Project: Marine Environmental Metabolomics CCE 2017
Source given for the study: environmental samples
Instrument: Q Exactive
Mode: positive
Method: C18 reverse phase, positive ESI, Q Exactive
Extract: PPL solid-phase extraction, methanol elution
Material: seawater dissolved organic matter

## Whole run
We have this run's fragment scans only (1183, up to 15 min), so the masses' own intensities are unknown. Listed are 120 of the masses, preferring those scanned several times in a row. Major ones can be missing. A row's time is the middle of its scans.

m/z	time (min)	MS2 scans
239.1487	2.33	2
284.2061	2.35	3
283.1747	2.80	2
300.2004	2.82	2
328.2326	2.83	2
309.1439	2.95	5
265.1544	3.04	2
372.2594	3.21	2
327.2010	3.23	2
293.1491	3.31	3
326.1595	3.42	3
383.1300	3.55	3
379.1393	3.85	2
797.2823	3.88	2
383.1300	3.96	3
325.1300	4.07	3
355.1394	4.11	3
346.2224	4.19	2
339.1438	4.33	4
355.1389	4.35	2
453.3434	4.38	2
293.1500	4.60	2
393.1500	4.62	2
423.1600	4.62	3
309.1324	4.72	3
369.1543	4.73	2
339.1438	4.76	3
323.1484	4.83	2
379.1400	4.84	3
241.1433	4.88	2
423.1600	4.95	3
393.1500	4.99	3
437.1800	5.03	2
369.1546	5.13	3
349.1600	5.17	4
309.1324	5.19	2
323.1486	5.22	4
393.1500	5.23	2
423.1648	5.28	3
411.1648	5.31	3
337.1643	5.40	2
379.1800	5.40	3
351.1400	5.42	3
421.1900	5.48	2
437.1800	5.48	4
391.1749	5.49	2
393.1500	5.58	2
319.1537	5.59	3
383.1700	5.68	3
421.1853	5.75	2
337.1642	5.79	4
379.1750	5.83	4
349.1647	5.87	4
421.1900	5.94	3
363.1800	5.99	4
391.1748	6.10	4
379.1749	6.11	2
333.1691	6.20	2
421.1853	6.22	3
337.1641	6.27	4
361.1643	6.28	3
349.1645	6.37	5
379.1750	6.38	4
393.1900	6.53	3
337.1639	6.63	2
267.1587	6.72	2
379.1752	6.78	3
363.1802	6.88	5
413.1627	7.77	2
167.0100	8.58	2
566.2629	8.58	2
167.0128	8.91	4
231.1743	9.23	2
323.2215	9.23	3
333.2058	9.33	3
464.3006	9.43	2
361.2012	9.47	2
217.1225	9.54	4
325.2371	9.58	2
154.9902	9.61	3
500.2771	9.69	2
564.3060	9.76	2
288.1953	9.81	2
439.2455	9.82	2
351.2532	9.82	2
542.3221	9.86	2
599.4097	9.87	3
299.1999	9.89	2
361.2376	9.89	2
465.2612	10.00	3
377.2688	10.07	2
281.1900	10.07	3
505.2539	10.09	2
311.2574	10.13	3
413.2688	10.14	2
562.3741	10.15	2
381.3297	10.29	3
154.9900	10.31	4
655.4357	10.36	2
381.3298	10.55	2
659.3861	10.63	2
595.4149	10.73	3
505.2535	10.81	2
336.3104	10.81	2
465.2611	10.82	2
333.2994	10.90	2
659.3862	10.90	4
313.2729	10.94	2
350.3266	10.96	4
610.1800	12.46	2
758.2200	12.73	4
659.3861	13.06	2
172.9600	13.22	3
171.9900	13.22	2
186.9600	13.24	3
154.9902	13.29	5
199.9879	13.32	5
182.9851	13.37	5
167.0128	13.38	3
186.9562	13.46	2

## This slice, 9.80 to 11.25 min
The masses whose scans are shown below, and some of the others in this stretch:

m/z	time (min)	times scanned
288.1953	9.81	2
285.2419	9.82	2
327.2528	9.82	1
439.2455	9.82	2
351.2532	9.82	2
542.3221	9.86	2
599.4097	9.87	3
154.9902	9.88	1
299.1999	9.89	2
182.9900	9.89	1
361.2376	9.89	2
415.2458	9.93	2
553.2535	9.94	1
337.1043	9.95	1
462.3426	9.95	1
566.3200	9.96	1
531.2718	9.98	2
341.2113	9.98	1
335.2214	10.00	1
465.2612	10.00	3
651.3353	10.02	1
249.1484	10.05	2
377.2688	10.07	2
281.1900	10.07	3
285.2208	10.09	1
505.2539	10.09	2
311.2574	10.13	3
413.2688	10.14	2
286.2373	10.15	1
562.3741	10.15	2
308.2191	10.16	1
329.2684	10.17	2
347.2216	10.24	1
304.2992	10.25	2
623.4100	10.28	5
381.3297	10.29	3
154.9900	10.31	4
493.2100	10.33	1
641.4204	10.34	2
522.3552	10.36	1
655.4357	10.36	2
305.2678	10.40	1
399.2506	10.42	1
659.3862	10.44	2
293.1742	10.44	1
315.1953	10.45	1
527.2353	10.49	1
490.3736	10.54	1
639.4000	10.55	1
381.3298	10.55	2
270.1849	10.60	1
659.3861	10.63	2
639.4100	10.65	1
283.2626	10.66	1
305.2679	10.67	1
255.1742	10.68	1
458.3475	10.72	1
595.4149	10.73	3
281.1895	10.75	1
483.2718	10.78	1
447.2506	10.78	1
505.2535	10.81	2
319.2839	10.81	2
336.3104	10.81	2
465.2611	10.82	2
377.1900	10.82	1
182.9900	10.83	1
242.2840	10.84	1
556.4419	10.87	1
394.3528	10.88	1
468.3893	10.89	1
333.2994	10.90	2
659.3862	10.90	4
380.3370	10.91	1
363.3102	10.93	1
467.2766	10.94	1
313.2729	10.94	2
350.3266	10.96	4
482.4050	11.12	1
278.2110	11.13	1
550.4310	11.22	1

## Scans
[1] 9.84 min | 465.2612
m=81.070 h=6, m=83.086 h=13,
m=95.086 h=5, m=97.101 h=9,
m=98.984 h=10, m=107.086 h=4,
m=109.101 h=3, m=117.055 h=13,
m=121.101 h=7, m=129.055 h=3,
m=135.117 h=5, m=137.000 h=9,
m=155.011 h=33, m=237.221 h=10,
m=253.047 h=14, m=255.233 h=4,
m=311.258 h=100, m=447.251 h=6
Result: Ion formula probably C22H42O8P+. Estimated probability 0.81.
Peaks:
- 81.070: C6H9+
- 83.086: C6H11+
- 95.086: C7H11+
- 97.101: C7H13+
- 98.984: H4O4P+
- 117.055: C5H9O3+
- 121.101: C9H13+
- 135.117: C10H15+
- 137.000: C3H6O4P+
- 155.011: C3H8O5P+
- 237.221: C16H29O+
- 253.047: C8H14O7P+
- 311.258: C19H35O3+
- 447.251: C22H40O7P+ loss of H2O

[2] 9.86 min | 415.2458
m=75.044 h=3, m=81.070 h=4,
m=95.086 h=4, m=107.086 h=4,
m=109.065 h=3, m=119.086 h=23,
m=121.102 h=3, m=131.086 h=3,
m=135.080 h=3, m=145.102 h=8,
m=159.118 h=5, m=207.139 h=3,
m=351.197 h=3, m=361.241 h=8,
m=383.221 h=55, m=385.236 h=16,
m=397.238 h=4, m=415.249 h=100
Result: Mass differences fit CH2O to 385.236, CH4O to 383.221. By mass alone: 135.080 C9H11O+, 131.086 C10H11+, 119.086 C9H11+, 109.065 C7H9O+, 95.086 C7H11+, 81.070 C6H9+, 75.044 C3H7O2+. Formula: undetermined. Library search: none.

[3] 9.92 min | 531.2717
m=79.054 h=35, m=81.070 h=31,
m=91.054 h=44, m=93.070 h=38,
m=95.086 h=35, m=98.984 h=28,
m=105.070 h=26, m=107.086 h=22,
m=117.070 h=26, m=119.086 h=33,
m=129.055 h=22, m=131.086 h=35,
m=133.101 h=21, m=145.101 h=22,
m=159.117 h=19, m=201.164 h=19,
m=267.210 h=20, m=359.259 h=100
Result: Tentatively the lipid LPG 20:5 (C26H43O9P, [M+H]+). Estimated probability 0.59.
Peaks:
- 79.054: C6H7+
- 81.070: C6H9+
- 91.054: C7H7+
- 93.070: C7H9+
- 95.086: C7H11+
- 98.984: H4O4P+
- 105.070: C8H9+
- 107.086: C8H11+
- 117.070: C9H9+
- 119.086: C9H11+
- 129.055: C6H9O3+
- 131.086: C10H11+
- 133.101: C10H13+
- 159.117: C12H15+
- 201.164: C15H21+
- 267.210: C20H27+
- 359.259: C23H35O3+

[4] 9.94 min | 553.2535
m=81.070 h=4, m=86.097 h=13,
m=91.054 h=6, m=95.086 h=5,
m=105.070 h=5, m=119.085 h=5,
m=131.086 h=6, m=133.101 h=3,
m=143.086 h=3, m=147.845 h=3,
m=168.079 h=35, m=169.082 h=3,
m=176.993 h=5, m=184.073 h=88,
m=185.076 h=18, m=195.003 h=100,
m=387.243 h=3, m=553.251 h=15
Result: Comes out with scan 3, and the two masses fit one molecule, C26H43O9P, as [M+H]+ there and [M+Na]+ here. From this scan alone: By mass alone: 131.086 C10H11+, 105.070 C8H9+, 91.054 C7H7+, 86.097 C5H12N+. Ranked ion formulas (unconfirmed): C30H37N2O8+, score 0.33. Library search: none.

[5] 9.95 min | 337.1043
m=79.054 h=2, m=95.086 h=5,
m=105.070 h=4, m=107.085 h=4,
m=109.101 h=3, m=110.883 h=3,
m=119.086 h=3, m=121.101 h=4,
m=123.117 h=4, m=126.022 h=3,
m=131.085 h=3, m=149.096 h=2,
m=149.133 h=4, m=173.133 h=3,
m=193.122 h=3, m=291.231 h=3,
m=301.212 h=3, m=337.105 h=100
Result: Ion formula probably C18H18NaO5+. Estimated probability 0.53.
Peaks:
- 79.054: C6H7+
- 95.086: C7H11+
- 105.070: C8H9+
- 107.085: C8H11+
- 109.101: C8H13+
- 119.086: C9H11+
- 121.101: C9H13+
- 131.085: C10H11+
- 149.096: C10H13O+
- 337.105: C18H18NaO5+ precursor
Ranked candidates for C18H18O5 [M+Na]+:
- Matteucinol, COc1ccc(C2CC(=O)c3c(O)c(C)c(O)c(C)c3O2)cc1: 0.11
- COc1cc(O)c(C=O)c2c1C(OC)CC(c1ccccc1)O2: 0.04
- none of these: 0.85

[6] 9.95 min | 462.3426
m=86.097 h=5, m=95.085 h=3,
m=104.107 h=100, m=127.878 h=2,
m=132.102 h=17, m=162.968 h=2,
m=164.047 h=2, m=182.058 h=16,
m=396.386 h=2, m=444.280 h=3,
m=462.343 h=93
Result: Tentatively LDGCC 14:0, CCCCCCCCCCCCCC(=O)OCC(O)COC(OCC[N+](C)(C)C)C(=O)[O-] or a related isomer (C24H47NO7, [M+H]+). Estimated probability 0.62.
Peaks:
- 86.097: C5H12N+
- 104.107: C5H14NO+
- 132.102: C6H14NO2+
- 182.058: C9H10O4+•
- 462.343: C24H48NO7+ precursor

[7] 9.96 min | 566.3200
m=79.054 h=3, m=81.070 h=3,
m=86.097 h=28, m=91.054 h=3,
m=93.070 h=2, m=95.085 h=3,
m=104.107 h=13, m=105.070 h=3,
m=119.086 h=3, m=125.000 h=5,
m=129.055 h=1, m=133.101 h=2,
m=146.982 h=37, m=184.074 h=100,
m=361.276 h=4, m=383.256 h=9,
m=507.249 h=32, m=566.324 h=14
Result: The ion is C28H50NNaO7P+. Estimated probability 0.95.
Peaks:
- 86.097: C5H12N+
- 104.107: C5H14NO+
- 146.982: C2H5NaO4P+
- 507.249: C25H41NaO7P+ loss of C3H9N
- 566.324: C28H50NNaO7P+ precursor

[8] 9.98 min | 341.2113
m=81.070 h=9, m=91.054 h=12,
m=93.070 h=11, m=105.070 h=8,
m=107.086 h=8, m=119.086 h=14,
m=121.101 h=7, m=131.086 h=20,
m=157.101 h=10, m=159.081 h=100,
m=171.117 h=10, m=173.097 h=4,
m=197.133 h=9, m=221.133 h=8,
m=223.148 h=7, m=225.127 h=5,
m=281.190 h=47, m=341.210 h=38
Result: The ion is C22H29O3+. Estimated probability 1.00.
Peaks:
- 81.070: C6H9+
- 91.054: C7H7+
- 93.070: C7H9+
- 105.070: C8H9+
- 107.086: C8H11+
- 119.086: C9H11+
- 121.101: C9H13+
- 131.086: C10H11+
- 159.081: C11H11O+
- 171.117: C13H15+
- 173.097: C12H13O+
- 197.133: C15H17+
- 221.133: C17H17+
- 223.148: C17H19+
- 225.127: C16H17O+
- 281.190: C20H25O+ loss of C2H4O2
- 341.210: C22H29O3+ precursor

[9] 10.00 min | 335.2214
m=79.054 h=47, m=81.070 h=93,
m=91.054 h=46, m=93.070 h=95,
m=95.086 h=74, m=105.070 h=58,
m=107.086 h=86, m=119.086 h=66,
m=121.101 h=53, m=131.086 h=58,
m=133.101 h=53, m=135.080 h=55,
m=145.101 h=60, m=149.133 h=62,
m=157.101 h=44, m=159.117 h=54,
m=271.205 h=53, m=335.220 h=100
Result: Ion C20H31O4+, likely [M+H]+ of C20H30O4; structure open. Estimated probability 0.84.
Peaks:
- 79.054: C6H7+
- 81.070: C6H9+
- 91.054: C7H7+
- 93.070: C7H9+
- 95.086: C7H11+
- 105.070: C8H9+
- 107.086: C8H11+
- 119.086: C9H11+
- 121.101: C9H13+
- 131.086: C10H11+
- 133.101: C10H13+
- 135.080: C9H11O+
- 149.133: C11H17+
- 159.117: C12H15+
- 271.205: C19H27O+ loss of CH2O2 + H2O
- 335.220: C20H31O4+ precursor

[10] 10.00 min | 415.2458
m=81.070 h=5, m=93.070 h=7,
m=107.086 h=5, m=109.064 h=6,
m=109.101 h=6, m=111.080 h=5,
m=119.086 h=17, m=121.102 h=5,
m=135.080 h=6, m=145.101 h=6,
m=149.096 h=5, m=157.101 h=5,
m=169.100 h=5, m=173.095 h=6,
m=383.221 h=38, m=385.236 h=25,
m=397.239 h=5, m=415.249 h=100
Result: Mass differences fit CH2O to 385.236, CH4O to 383.221. By mass alone: 149.096 C10H13O+, 135.080 C9H11O+, 121.102 C9H13+, 119.086 C9H11+, 111.080 C7H11O+, 109.101 C8H13+, 109.064 C7H9O+, 107.086 C8H11+, 93.070 C7H9+, 81.070 C6H9+. Formula: undetermined. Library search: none.

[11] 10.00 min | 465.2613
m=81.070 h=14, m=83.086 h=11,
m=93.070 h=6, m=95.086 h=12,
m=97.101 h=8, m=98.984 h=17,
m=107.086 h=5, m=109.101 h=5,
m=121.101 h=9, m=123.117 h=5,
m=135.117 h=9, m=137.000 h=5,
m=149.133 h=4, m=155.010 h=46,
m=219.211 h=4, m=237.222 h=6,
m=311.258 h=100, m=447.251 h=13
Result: Ion formula probably C22H42O8P+. Estimated probability 0.81.
Peaks:
- 81.070: C6H9+
- 83.086: C6H11+
- 93.070: C7H9+
- 95.086: C7H11+
- 97.101: C7H13+
- 98.984: H4O4P+
- 107.086: C8H11+
- 109.101: C8H13+
- 121.101: C9H13+
- 123.117: C9H15+
- 135.117: C10H15+
- 137.000: C3H6O4P+
- 155.010: C3H8O5P+
- 237.222: C16H29O+
- 311.258: C19H35O3+
- 447.251: C22H40O7P+ loss of H2O

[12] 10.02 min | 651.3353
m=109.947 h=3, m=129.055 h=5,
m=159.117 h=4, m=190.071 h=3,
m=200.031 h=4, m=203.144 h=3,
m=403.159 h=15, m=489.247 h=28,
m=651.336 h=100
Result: By mass alone: 159.117 C12H15+, 129.055 C6H9O3+. Formula: undetermined. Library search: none.

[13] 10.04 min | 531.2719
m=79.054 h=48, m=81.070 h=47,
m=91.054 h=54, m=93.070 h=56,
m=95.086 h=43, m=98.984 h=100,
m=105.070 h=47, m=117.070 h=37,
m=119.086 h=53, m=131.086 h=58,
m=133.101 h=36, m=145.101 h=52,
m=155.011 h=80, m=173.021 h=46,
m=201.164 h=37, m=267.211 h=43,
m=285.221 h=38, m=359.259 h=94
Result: Tentatively the lipid LPG 20:5 (C26H43O9P, [M+H]+). Estimated probability 0.59.
Peaks:
- 79.054: C6H7+
- 81.070: C6H9+
- 91.054: C7H7+
- 93.070: C7H9+
- 95.086: C7H11+
- 98.984: H4O4P+
- 105.070: C8H9+
- 117.070: C9H9+
- 119.086: C9H11+
- 131.086: C10H11+
- 133.101: C10H13+
- 155.011: C3H8O5P+
- 173.021: C3H10O6P+
- 201.164: C15H21+
- 267.211: C20H27+
- 285.221: C20H29O+
- 359.259: C23H35O3+

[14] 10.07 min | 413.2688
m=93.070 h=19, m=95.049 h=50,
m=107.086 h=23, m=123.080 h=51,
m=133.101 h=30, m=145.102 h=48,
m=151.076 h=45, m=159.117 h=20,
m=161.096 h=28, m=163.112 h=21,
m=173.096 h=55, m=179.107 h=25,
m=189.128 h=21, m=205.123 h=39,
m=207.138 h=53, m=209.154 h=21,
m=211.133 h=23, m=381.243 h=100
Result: The ion is C26H37O4+. Estimated probability 0.98.
Peaks:
- 93.070: C7H9+
- 95.049: C6H7O+
- 107.086: C8H11+
- 123.080: C8H11O+
- 133.101: C10H13+
- 151.076: C9H11O2+
- 159.117: C12H15+
- 161.096: C11H13O+
- 163.112: C11H15O+
- 173.096: C12H13O+
- 179.107: C11H15O2+
- 189.128: C13H17O+
- 205.123: C13H17O2+
- 207.138: C13H19O2+
- 209.154: C13H21O2+
- 211.133: C12H19O3+
- 381.243: C25H33O3+ loss of CH4O

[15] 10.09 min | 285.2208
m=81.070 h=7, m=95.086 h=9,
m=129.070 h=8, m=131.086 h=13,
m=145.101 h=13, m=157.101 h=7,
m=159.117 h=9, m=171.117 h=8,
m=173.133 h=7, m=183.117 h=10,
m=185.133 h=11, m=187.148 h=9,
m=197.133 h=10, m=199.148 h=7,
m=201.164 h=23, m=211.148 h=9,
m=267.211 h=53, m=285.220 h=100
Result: The ion is C20H29O+. Estimated probability 1.00. Class: Fatty Acyls.
Peaks:
- 81.070: C6H9+
- 95.086: C7H11+
- 129.070: C10H9+
- 131.086: C10H11+
- 159.117: C12H15+
- 171.117: C13H15+
- 173.133: C13H17+
- 183.117: C14H15+
- 185.133: C14H17+
- 187.148: C14H19+ loss of C6H10O
- 197.133: C15H17+ loss of C5H12O
- 199.148: C15H19+ loss of C5H10O
- 201.164: C15H21+ loss of C5H8O
- 211.148: C16H19+ loss of C4H10O
- 267.211: C20H27+ loss of H2O
- 285.220: C20H29O+ precursor

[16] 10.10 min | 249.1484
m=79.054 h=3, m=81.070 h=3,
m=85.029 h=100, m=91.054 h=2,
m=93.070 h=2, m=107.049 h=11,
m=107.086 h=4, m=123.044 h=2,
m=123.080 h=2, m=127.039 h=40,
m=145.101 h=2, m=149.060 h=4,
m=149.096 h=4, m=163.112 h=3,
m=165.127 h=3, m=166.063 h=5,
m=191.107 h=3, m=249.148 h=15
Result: The ion is C15H21O3+. Estimated probability 1.00.
Peaks:
- 85.029: C4H5O2+
- 107.049: C7H7O+
- 127.039: C6H7O3+
- 149.060: C9H9O2+
- 149.096: C10H13O+
- 249.148: C15H21O3+ precursor

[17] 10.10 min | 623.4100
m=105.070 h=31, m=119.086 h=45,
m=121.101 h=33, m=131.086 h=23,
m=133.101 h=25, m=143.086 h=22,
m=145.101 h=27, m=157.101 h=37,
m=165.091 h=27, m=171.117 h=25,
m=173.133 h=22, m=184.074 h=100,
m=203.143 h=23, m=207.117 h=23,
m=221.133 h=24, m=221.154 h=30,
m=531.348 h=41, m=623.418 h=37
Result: Ranked ion formulas (unconfirmed): C42H55O4+, score 0.58. Top candidate: [M+H]+ of C42H54O4. Assuming C42H55O4+: assigned ions: 531.348 C35H47O4+, 221.154 C14H21O2+, 221.133 C17H17+, 207.117 C16H15+, 203.143 C14H19O+, 173.133 C13H17+, 171.117 C13H15+, 165.091 C10H13O2+, 143.086 C11H11+, 133.101 C10H13+, 131.086 C10H11+, 121.101 C9H13+, 119.086 C9H11+, 105.070 C8H9+. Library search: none.

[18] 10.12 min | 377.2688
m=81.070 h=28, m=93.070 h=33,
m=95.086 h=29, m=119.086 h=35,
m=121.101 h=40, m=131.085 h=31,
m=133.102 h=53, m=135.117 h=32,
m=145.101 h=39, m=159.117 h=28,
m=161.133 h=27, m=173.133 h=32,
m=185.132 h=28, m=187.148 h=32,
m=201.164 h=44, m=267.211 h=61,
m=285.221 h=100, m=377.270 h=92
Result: The ion is C23H37O4+. Estimated probability 1.00.
Peaks:
- 81.070: C6H9+
- 93.070: C7H9+
- 95.086: C7H11+
- 119.086: C9H11+
- 121.101: C9H13+
- 131.085: C10H11+
- 133.102: C10H13+
- 135.117: C10H15+
- 159.117: C12H15+
- 161.133: C12H17+
- 173.133: C13H17+
- 185.132: C14H17+
- 187.148: C14H19+
- 201.164: C15H21+
- 267.211: C20H27+
- 285.221: C20H29O+ loss of C3H8O3
- 377.270: C23H37O4+ precursor

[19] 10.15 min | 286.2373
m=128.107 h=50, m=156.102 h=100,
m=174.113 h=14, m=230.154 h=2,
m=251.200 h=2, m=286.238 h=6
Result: Ion C16H32NO3+, likely [M+H]+ of C16H31NO3; structure open. Estimated probability 0.71.
Peaks:
- 128.107: C7H14NO+
- 156.102: C8H14NO2+
- 174.113: C8H16NO3+
- 286.238: C16H32NO3+ precursor

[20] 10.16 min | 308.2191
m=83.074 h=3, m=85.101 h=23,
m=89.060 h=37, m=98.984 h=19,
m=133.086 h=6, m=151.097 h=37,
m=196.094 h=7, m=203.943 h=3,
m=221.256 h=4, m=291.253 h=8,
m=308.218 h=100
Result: Appears at about the same time as scan 19, and together they fit one molecule, C16H31NO3, as [M+H]+ there and [M+Na]+ here. The ion is then C16H31NNaO3+.
Peaks:
- 85.101: C6H13+
- 196.094: C8H15NNaO3+
- 308.218: C16H31NNaO3+ precursor

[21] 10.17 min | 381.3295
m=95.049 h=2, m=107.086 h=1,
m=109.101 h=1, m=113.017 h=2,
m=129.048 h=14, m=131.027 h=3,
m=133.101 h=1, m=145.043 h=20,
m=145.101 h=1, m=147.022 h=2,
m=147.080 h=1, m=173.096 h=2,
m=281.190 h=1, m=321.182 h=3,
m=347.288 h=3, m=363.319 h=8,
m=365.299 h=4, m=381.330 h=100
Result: Mass differences fit H2O to 363.319. By mass alone: 133.101 C10H13+, 95.049 C6H7O+. Formula: undetermined. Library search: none.

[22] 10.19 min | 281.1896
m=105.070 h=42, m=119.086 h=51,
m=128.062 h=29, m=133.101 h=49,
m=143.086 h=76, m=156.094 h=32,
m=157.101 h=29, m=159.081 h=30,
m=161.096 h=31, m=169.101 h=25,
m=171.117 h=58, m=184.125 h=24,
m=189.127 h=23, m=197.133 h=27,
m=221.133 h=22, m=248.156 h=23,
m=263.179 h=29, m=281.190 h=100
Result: The ion is C20H25O+. Estimated probability 1.00.
Peaks:
- 105.070: C8H9+
- 119.086: C9H11+
- 128.062: C10H8+•
- 133.101: C10H13+
- 143.086: C11H11+
- 156.094: C12H12+•
- 159.081: C11H11O+
- 161.096: C11H13O+
- 169.101: C13H13+
- 171.117: C13H15+
- 184.125: C14H16+•
- 189.127: C13H17O+ loss of C7H8
- 197.133: C15H17+ loss of C5H8O
- 221.133: C17H17+ loss of C3H8O
- 248.156: C19H20+•
- 263.179: C20H23+ loss of H2O
- 281.190: C20H25O+ precursor

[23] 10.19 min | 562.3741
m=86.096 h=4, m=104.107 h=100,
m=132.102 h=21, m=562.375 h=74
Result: Tentatively LDGCC 22:6, CCC=CCC=CCC=CCC=CCC=CCC=CCCC(=O)OCC(O)COC(OCC[N+](C)(C)C)C(=O)[O-] or a related isomer (C32H51NO7, [M+H]+). Estimated probability 0.67.
Peaks:
- 104.107: C5H14NO+
- 132.102: C6H14NO2+
- 562.375: C32H52NO7+ precursor

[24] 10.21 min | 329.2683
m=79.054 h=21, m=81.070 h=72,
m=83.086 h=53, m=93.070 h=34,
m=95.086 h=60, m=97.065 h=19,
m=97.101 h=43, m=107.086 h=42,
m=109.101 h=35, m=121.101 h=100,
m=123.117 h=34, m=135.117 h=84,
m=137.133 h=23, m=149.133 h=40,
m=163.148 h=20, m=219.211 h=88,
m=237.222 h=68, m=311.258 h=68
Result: The ion is C19H37O4+. Estimated probability 1.00. Class: Glycerolipids.
Peaks:
- 79.054: C6H7+
- 81.070: C6H9+
- 83.086: C6H11+
- 93.070: C7H9+
- 95.086: C7H11+
- 97.065: C6H9O+
- 97.101: C7H13+
- 107.086: C8H11+
- 109.101: C8H13+
- 121.101: C9H13+
- 123.117: C9H15+
- 135.117: C10H15+
- 137.133: C10H17+
- 149.133: C11H17+
- 163.148: C12H19+
- 219.211: C16H27+
- 237.222: C16H29O+ loss of C3H8O3
- 311.258: C19H35O3+ loss of H2O

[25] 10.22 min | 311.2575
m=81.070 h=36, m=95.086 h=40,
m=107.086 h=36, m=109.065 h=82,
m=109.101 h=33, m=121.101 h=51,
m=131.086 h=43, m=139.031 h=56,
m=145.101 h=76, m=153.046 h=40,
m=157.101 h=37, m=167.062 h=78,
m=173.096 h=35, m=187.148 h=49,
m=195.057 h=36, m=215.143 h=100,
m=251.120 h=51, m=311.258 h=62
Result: Ion formula probably C19H35O3+. This scan alone may not settle the call. Estimated probability 0.77.
Peaks:
- 81.070: C6H9+
- 95.086: C7H11+
- 107.086: C8H11+
- 109.065: C7H9O+
- 109.101: C8H13+
- 121.101: C9H13+
- 131.086: C10H11+
- 311.258: C19H35O3+ precursor

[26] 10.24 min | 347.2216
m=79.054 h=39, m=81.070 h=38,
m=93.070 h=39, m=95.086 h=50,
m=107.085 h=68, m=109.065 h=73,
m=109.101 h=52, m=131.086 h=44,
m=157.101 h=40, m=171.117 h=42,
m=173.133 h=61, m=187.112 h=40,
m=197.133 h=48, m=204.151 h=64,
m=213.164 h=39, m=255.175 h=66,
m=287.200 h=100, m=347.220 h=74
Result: Ion C21H31O4+, likely [M+H]+ of C21H30O4; structure open. Estimated probability 0.87.
Peaks:
- 79.054: C6H7+
- 81.070: C6H9+
- 93.070: C7H9+
- 95.086: C7H11+
- 107.085: C8H11+
- 109.065: C7H9O+
- 109.101: C8H13+
- 131.086: C10H11+
- 171.117: C13H15+
- 173.133: C13H17+
- 187.112: C13H15O+
- 197.133: C15H17+
- 204.151: C14H20O+•
- 213.164: C16H21+
- 255.175: C18H23O+ loss of C3H8O3
- 287.200: C19H27O2+ loss of C2H4O2
- 347.220: C21H31O4+ precursor

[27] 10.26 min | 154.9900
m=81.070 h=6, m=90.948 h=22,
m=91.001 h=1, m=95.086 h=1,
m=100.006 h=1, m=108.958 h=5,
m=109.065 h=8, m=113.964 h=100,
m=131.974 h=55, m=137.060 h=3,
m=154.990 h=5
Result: Probably not a sample metabolite as such: iron adduct ion, FeC4H7N2O+. Estimated probability 0.91.

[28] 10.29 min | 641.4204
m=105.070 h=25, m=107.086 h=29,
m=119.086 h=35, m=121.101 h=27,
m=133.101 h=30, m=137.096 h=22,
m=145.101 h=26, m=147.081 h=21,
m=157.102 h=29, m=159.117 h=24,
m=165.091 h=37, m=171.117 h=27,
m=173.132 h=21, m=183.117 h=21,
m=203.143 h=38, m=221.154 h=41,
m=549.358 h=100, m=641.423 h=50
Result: The ion is C42H57O5+. Estimated probability 0.95. Class: Prenol lipids.
Peaks:
- 105.070: C8H9+
- 107.086: C8H11+
- 119.086: C9H11+
- 121.101: C9H13+
- 133.101: C10H13+
- 137.096: C9H13O+
- 147.081: C10H11O+
- 159.117: C12H15+
- 165.091: C10H13O2+
- 171.117: C13H15+
- 173.132: C13H17+
- 183.117: C14H15+
- 203.143: C14H19O+
- 221.154: C14H21O2+
- 549.358: C35H49O5+ loss of C7H8
- 641.423: C42H57O5+ precursor
Ranked candidates for C42H58O6 [M+H-H2O]+:
- Fucoxanthin, CC(=O)OC1CC(C)(C)C(=C=CC(C)=CC=CC(C)=CC=CC=C(C)C=CC=C(C)C(=O)CC23OC2(C)CC(O)CC3(C)C)C(C)(O)C1: 0.23
- none of these: 0.77

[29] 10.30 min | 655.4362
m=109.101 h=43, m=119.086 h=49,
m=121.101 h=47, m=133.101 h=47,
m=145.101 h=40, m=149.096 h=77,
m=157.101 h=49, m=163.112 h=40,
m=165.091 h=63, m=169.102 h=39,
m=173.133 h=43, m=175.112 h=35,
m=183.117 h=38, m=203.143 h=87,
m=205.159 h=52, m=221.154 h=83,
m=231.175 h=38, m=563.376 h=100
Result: Ion formula probably C43H59O5+. Estimated probability 0.58.
Peaks:
- 109.101: C8H13+
- 119.086: C9H11+
- 121.101: C9H13+
- 133.101: C10H13+
- 149.096: C10H13O+
- 163.112: C11H15O+
- 165.091: C10H13O2+
- 169.102: C13H13+
- 173.133: C13H17+
- 175.112: C12H15O+
- 183.117: C14H15+
- 203.143: C14H19O+
- 205.159: C14H21O+
- 221.154: C14H21O2+
- 231.175: C16H23O+

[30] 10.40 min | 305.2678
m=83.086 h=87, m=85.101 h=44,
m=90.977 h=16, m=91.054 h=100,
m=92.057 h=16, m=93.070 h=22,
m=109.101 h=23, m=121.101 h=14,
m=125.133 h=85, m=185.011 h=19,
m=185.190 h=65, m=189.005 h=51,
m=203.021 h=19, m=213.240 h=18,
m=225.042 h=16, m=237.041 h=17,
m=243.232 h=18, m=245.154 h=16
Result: Tentatively 2-[2-(2-undecoxyethoxy)ethoxy]ethanol, CCCCCCCCCCCOCCOCCOCCO or a related isomer (C17H36O4, [M+H]+). This scan alone may not settle the call. Estimated probability 0.51.
Peaks:
- 83.086: C6H11+
- 85.101: C6H13+
- 91.054: C7H7+
- 93.070: C7H9+
- 109.101: C8H13+
- 121.101: C9H13+
- 125.133: C9H17+
- 185.190: C12H25O+
- 243.232: C15H31O2+ loss of C2H6O2

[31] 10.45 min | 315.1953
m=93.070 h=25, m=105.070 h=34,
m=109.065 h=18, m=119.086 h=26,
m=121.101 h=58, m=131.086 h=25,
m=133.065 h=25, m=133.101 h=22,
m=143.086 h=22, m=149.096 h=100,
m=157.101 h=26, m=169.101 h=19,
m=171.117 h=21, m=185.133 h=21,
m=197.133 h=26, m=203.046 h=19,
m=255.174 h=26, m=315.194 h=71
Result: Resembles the [M+H-H2O]+ spectrum of FA 20:5;O (m/z 301.2162); the precursor differs by +O -H2. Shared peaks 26, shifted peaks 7. Ion formula C20H27O3+. The scaffold is a hypothesis.
Peaks:
- 93.070: C7H9+
- 105.070: C8H9+
- 109.065: C7H9O+
- 119.086: C9H11+
- 121.101: C9H13+
- 131.086: C10H11+
- 133.065: C9H9O+
- 133.101: C10H13+
- 143.086: C11H11+
- 149.096: C10H13O+
- 169.101: C13H13+
- 171.117: C13H15+
- 185.133: C14H17+
- 197.133: C15H17+
- 255.174: C18H23O+ loss of C2H4O2
- 315.194: C20H27O3+ precursor

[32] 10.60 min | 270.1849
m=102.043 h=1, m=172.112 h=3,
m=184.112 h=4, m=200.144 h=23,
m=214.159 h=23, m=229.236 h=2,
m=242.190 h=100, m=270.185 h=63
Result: Ion C18H24NO+, likely [M+H]+ of C18H23NO; structure open. Estimated probability 0.81.
Peaks:
- 200.144: C14H18N+ loss of C4H6O
- 214.159: C15H20N+ loss of C3H4O
- 242.190: C17H24N+ loss of CO
- 270.185: C18H24NO+ precursor

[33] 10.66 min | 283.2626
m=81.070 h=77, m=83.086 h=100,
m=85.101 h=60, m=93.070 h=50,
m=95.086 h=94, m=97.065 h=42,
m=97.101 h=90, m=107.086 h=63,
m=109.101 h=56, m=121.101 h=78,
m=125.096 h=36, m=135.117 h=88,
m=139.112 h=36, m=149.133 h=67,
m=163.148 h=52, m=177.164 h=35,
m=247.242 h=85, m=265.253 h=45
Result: The ion is C18H35O2+. Estimated probability 1.00.
Peaks:
- 81.070: C6H9+
- 83.086: C6H11+
- 85.101: C6H13+
- 93.070: C7H9+
- 95.086: C7H11+
- 97.065: C6H9O+
- 97.101: C7H13+
- 107.086: C8H11+
- 109.101: C8H13+
- 121.101: C9H13+
- 125.096: C8H13O+
- 135.117: C10H15+
- 139.112: C9H15O+
- 149.133: C11H17+
- 247.242: C18H31+ loss of 2 H2O
- 265.253: C18H33O+ loss of H2O

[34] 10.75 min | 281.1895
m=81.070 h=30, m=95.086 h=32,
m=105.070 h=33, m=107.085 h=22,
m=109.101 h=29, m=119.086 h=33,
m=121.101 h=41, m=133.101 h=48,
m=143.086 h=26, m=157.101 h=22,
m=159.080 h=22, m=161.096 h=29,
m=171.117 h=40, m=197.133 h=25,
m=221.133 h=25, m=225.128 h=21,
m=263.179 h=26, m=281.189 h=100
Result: The ion is C20H25O+. Estimated probability 1.00.
Peaks:
- 81.070: C6H9+
- 95.086: C7H11+
- 105.070: C8H9+
- 107.085: C8H11+
- 109.101: C8H13+
- 119.086: C9H11+
- 121.101: C9H13+
- 133.101: C10H13+
- 143.086: C11H11+
- 159.080: C11H11O+
- 161.096: C11H13O+
- 171.117: C13H15+
- 197.133: C15H17+ loss of C5H8O
- 221.133: C17H17+ loss of C3H8O
- 225.128: C16H17O+ loss of C4H8
- 263.179: C20H23+ loss of H2O
- 281.189: C20H25O+ precursor

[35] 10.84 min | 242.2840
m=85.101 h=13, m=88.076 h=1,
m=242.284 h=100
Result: The ion is C16H36N+. Estimated probability 1.00. Class: Organonitrogen compounds.
Peaks:
- 85.101: C6H13+
- 242.284: C16H36N+ precursor

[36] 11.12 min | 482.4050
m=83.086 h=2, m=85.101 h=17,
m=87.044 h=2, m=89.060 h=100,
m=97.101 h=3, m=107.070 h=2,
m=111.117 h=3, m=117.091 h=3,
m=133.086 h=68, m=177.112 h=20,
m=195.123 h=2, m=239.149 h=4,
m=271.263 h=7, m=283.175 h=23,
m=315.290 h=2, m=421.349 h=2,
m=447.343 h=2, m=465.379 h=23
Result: Ion C25H56NO7+, likely [M+NH4]+ of C25H52O7; structure open. Estimated probability 0.99. Class: Organooxygen compounds.
Peaks:
- 85.101: C6H13+
- 239.149: C10H23O6+
- 283.175: C12H27O7+
- 465.379: C25H53O7+ loss of NH3

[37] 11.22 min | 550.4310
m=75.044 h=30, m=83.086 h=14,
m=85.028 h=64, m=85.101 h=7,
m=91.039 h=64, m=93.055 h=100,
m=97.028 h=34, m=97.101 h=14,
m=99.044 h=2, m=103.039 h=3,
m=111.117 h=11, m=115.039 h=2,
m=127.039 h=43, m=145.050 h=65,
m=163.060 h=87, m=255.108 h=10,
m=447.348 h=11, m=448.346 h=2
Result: Ion C29H60NO8+, likely [M+NH4]+ of C29H56O8; structure open. Estimated probability 0.88.
Peaks:
- 75.044: C3H7O2+
- 83.086: C6H11+
- 85.028: C4H5O2+
- 85.101: C6H13+
- 91.039: C3H7O3+
- 93.055: C3H9O3+
- 97.028: C5H5O2+
- 97.101: C7H13+
- 111.117: C8H15+
- 127.039: C6H7O3+
- 145.050: C6H9O4+
- 163.060: C6H11O5+
- 255.108: C9H19O8+
- 447.348: C28H47O4+
Ranked candidates for C29H56O8 [M+NH4]+:
- CC(=CCOCC(O)COC1OC(CO)C(O)C(O)C1O)CCCC(C)CCCC(C)CCCC(C)C (in silico): 0.16
- CC(=CCOCC(CO)OC1OC(CO)C(O)C(O)C1O)CCCC(C)CCCC(C)CCCC(C)C (in silico): 0.04
- none of these: 0.80

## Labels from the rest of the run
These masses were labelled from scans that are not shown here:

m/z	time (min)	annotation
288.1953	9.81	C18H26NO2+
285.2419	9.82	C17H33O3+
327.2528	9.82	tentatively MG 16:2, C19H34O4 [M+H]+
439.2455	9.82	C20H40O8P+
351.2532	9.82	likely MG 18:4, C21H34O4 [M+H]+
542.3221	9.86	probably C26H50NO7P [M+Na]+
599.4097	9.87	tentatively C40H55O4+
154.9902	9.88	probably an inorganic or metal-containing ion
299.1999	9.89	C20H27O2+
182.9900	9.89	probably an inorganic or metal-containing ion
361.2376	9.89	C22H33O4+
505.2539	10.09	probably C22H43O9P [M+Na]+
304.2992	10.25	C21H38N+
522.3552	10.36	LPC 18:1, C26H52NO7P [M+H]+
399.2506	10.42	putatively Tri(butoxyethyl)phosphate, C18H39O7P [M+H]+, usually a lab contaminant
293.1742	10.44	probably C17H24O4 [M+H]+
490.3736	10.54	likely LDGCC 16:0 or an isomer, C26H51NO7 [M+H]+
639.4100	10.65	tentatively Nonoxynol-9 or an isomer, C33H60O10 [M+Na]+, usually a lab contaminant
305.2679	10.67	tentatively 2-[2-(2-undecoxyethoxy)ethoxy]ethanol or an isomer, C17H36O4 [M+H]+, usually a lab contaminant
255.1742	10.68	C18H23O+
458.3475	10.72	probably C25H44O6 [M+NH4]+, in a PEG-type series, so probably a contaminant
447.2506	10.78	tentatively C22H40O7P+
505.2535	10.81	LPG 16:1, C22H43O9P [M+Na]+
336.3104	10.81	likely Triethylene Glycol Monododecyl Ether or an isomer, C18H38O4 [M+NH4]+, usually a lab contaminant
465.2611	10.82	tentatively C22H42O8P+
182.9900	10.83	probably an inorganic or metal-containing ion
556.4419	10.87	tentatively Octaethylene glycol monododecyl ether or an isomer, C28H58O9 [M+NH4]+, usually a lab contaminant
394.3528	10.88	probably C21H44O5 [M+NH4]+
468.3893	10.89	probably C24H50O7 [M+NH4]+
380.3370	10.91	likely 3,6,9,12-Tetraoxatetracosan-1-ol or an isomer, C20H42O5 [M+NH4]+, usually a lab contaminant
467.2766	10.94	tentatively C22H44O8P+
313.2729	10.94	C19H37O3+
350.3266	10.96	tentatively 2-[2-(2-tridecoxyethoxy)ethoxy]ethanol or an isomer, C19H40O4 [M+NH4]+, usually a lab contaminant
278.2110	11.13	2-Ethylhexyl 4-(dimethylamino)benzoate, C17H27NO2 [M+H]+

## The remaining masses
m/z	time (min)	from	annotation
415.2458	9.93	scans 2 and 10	unassigned
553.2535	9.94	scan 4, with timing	probably [M+Na]+ of the molecule that gives 531.2718 (tentatively LPG 20:5)
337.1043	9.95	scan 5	tentatively C18H18NaO5+
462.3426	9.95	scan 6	tentatively LDGCC 14:0 or an isomer, C24H47NO7 [M+H]+
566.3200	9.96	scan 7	C28H50NNaO7P+
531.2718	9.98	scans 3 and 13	tentatively LPG 20:5, C26H43O9P [M+H]+
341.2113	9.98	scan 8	C22H29O3+
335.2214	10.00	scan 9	probably C20H30O4 [M+H]+
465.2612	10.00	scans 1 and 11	tentatively C22H42O8P+
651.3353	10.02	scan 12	unassigned
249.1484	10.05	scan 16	C15H21O3+
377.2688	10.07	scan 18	C23H37O4+
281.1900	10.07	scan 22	C20H25O+
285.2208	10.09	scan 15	C20H29O+
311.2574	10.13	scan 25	tentatively C19H35O3+
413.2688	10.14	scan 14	C26H37O4+
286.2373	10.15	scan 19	probably C16H31NO3 [M+H]+
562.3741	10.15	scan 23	tentatively LDGCC 22:6 or an isomer, C32H51NO7 [M+H]+
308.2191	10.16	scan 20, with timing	probably [M+Na]+ of the molecule that gives 286.2373 (C16H31NO3)
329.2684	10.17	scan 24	C19H37O4+
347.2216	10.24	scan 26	probably C21H30O4 [M+H]+
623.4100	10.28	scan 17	unassigned
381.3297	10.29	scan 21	unassigned
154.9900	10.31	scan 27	probably an iron adduct ion
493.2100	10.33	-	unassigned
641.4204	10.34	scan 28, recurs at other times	C42H57O5+ (perhaps background, or a peak's tail)
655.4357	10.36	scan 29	tentatively C43H59O5+
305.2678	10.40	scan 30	tentatively 2-[2-(2-undecoxyethoxy)ethoxy]ethanol or an isomer, C17H36O4 [M+H]+, usually a lab contaminant
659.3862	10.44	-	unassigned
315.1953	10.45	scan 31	C20H27O3+
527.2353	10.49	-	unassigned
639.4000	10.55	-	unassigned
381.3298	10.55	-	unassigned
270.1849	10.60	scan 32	probably C18H23NO [M+H]+
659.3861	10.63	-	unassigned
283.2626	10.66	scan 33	C18H35O2+
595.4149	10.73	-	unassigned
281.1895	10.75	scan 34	C20H25O+
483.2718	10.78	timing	probably [M+H]+ of the molecule that gives 505.2535 (LPG 16:1)
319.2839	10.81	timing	probably [M+H]+ of the molecule that gives 336.3104 (likely Triethylene Glycol Monododecyl Ether or an isomer), usually a lab contaminant
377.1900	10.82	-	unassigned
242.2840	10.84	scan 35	C16H36N+
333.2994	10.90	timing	probably [M+H]+ of the molecule that gives 350.3266 (tentatively 2-[2-(2-tridecoxyethoxy)ethoxy]ethanol or an isomer), usually a lab contaminant
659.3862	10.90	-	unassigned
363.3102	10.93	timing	probably [M+H]+ of the molecule that gives 380.3370 (likely 3,6,9,12-Tetraoxatetracosan-1-ol or an isomer), usually a lab contaminant
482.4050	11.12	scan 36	probably C25H52O7 [M+NH4]+
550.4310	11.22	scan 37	probably C29H56O8 [M+NH4]+

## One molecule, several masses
- At 9.98 min, 2 masses probably come from one molecule, tentatively LPG 20:5 (C26H43O9P): 531.2718 [M+H]+ and 553.2535 [M+Na]+.
- At 10.15 min, 2 masses probably come from one molecule, C16H31NO3: 286.2373 [M+H]+ and 308.2191 [M+Na]+.
- At 10.81 min, 2 masses probably come from one molecule, LPG 16:1 (C22H43O9P): 505.2535 [M+Na]+ and 483.2718 [M+H]+.
- At 10.81 min, 2 masses probably come from one molecule, likely Triethylene Glycol Monododecyl Ether or an isomer (C18H38O4), usually a lab contaminant: 336.3104 [M+NH4]+ and 319.2839 [M+H]+.
- At 10.91 min, 2 masses probably come from one molecule, likely 3,6,9,12-Tetraoxatetracosan-1-ol or an isomer (C20H42O5), usually a lab contaminant: 380.3370 [M+NH4]+ and 363.3102 [M+H]+.
- At 10.96 min, 2 masses probably come from one molecule, tentatively 2-[2-(2-tridecoxyethoxy)ethoxy]ethanol or an isomer (C19H40O4), usually a lab contaminant: 350.3266 [M+NH4]+ and 333.2994 [M+H]+.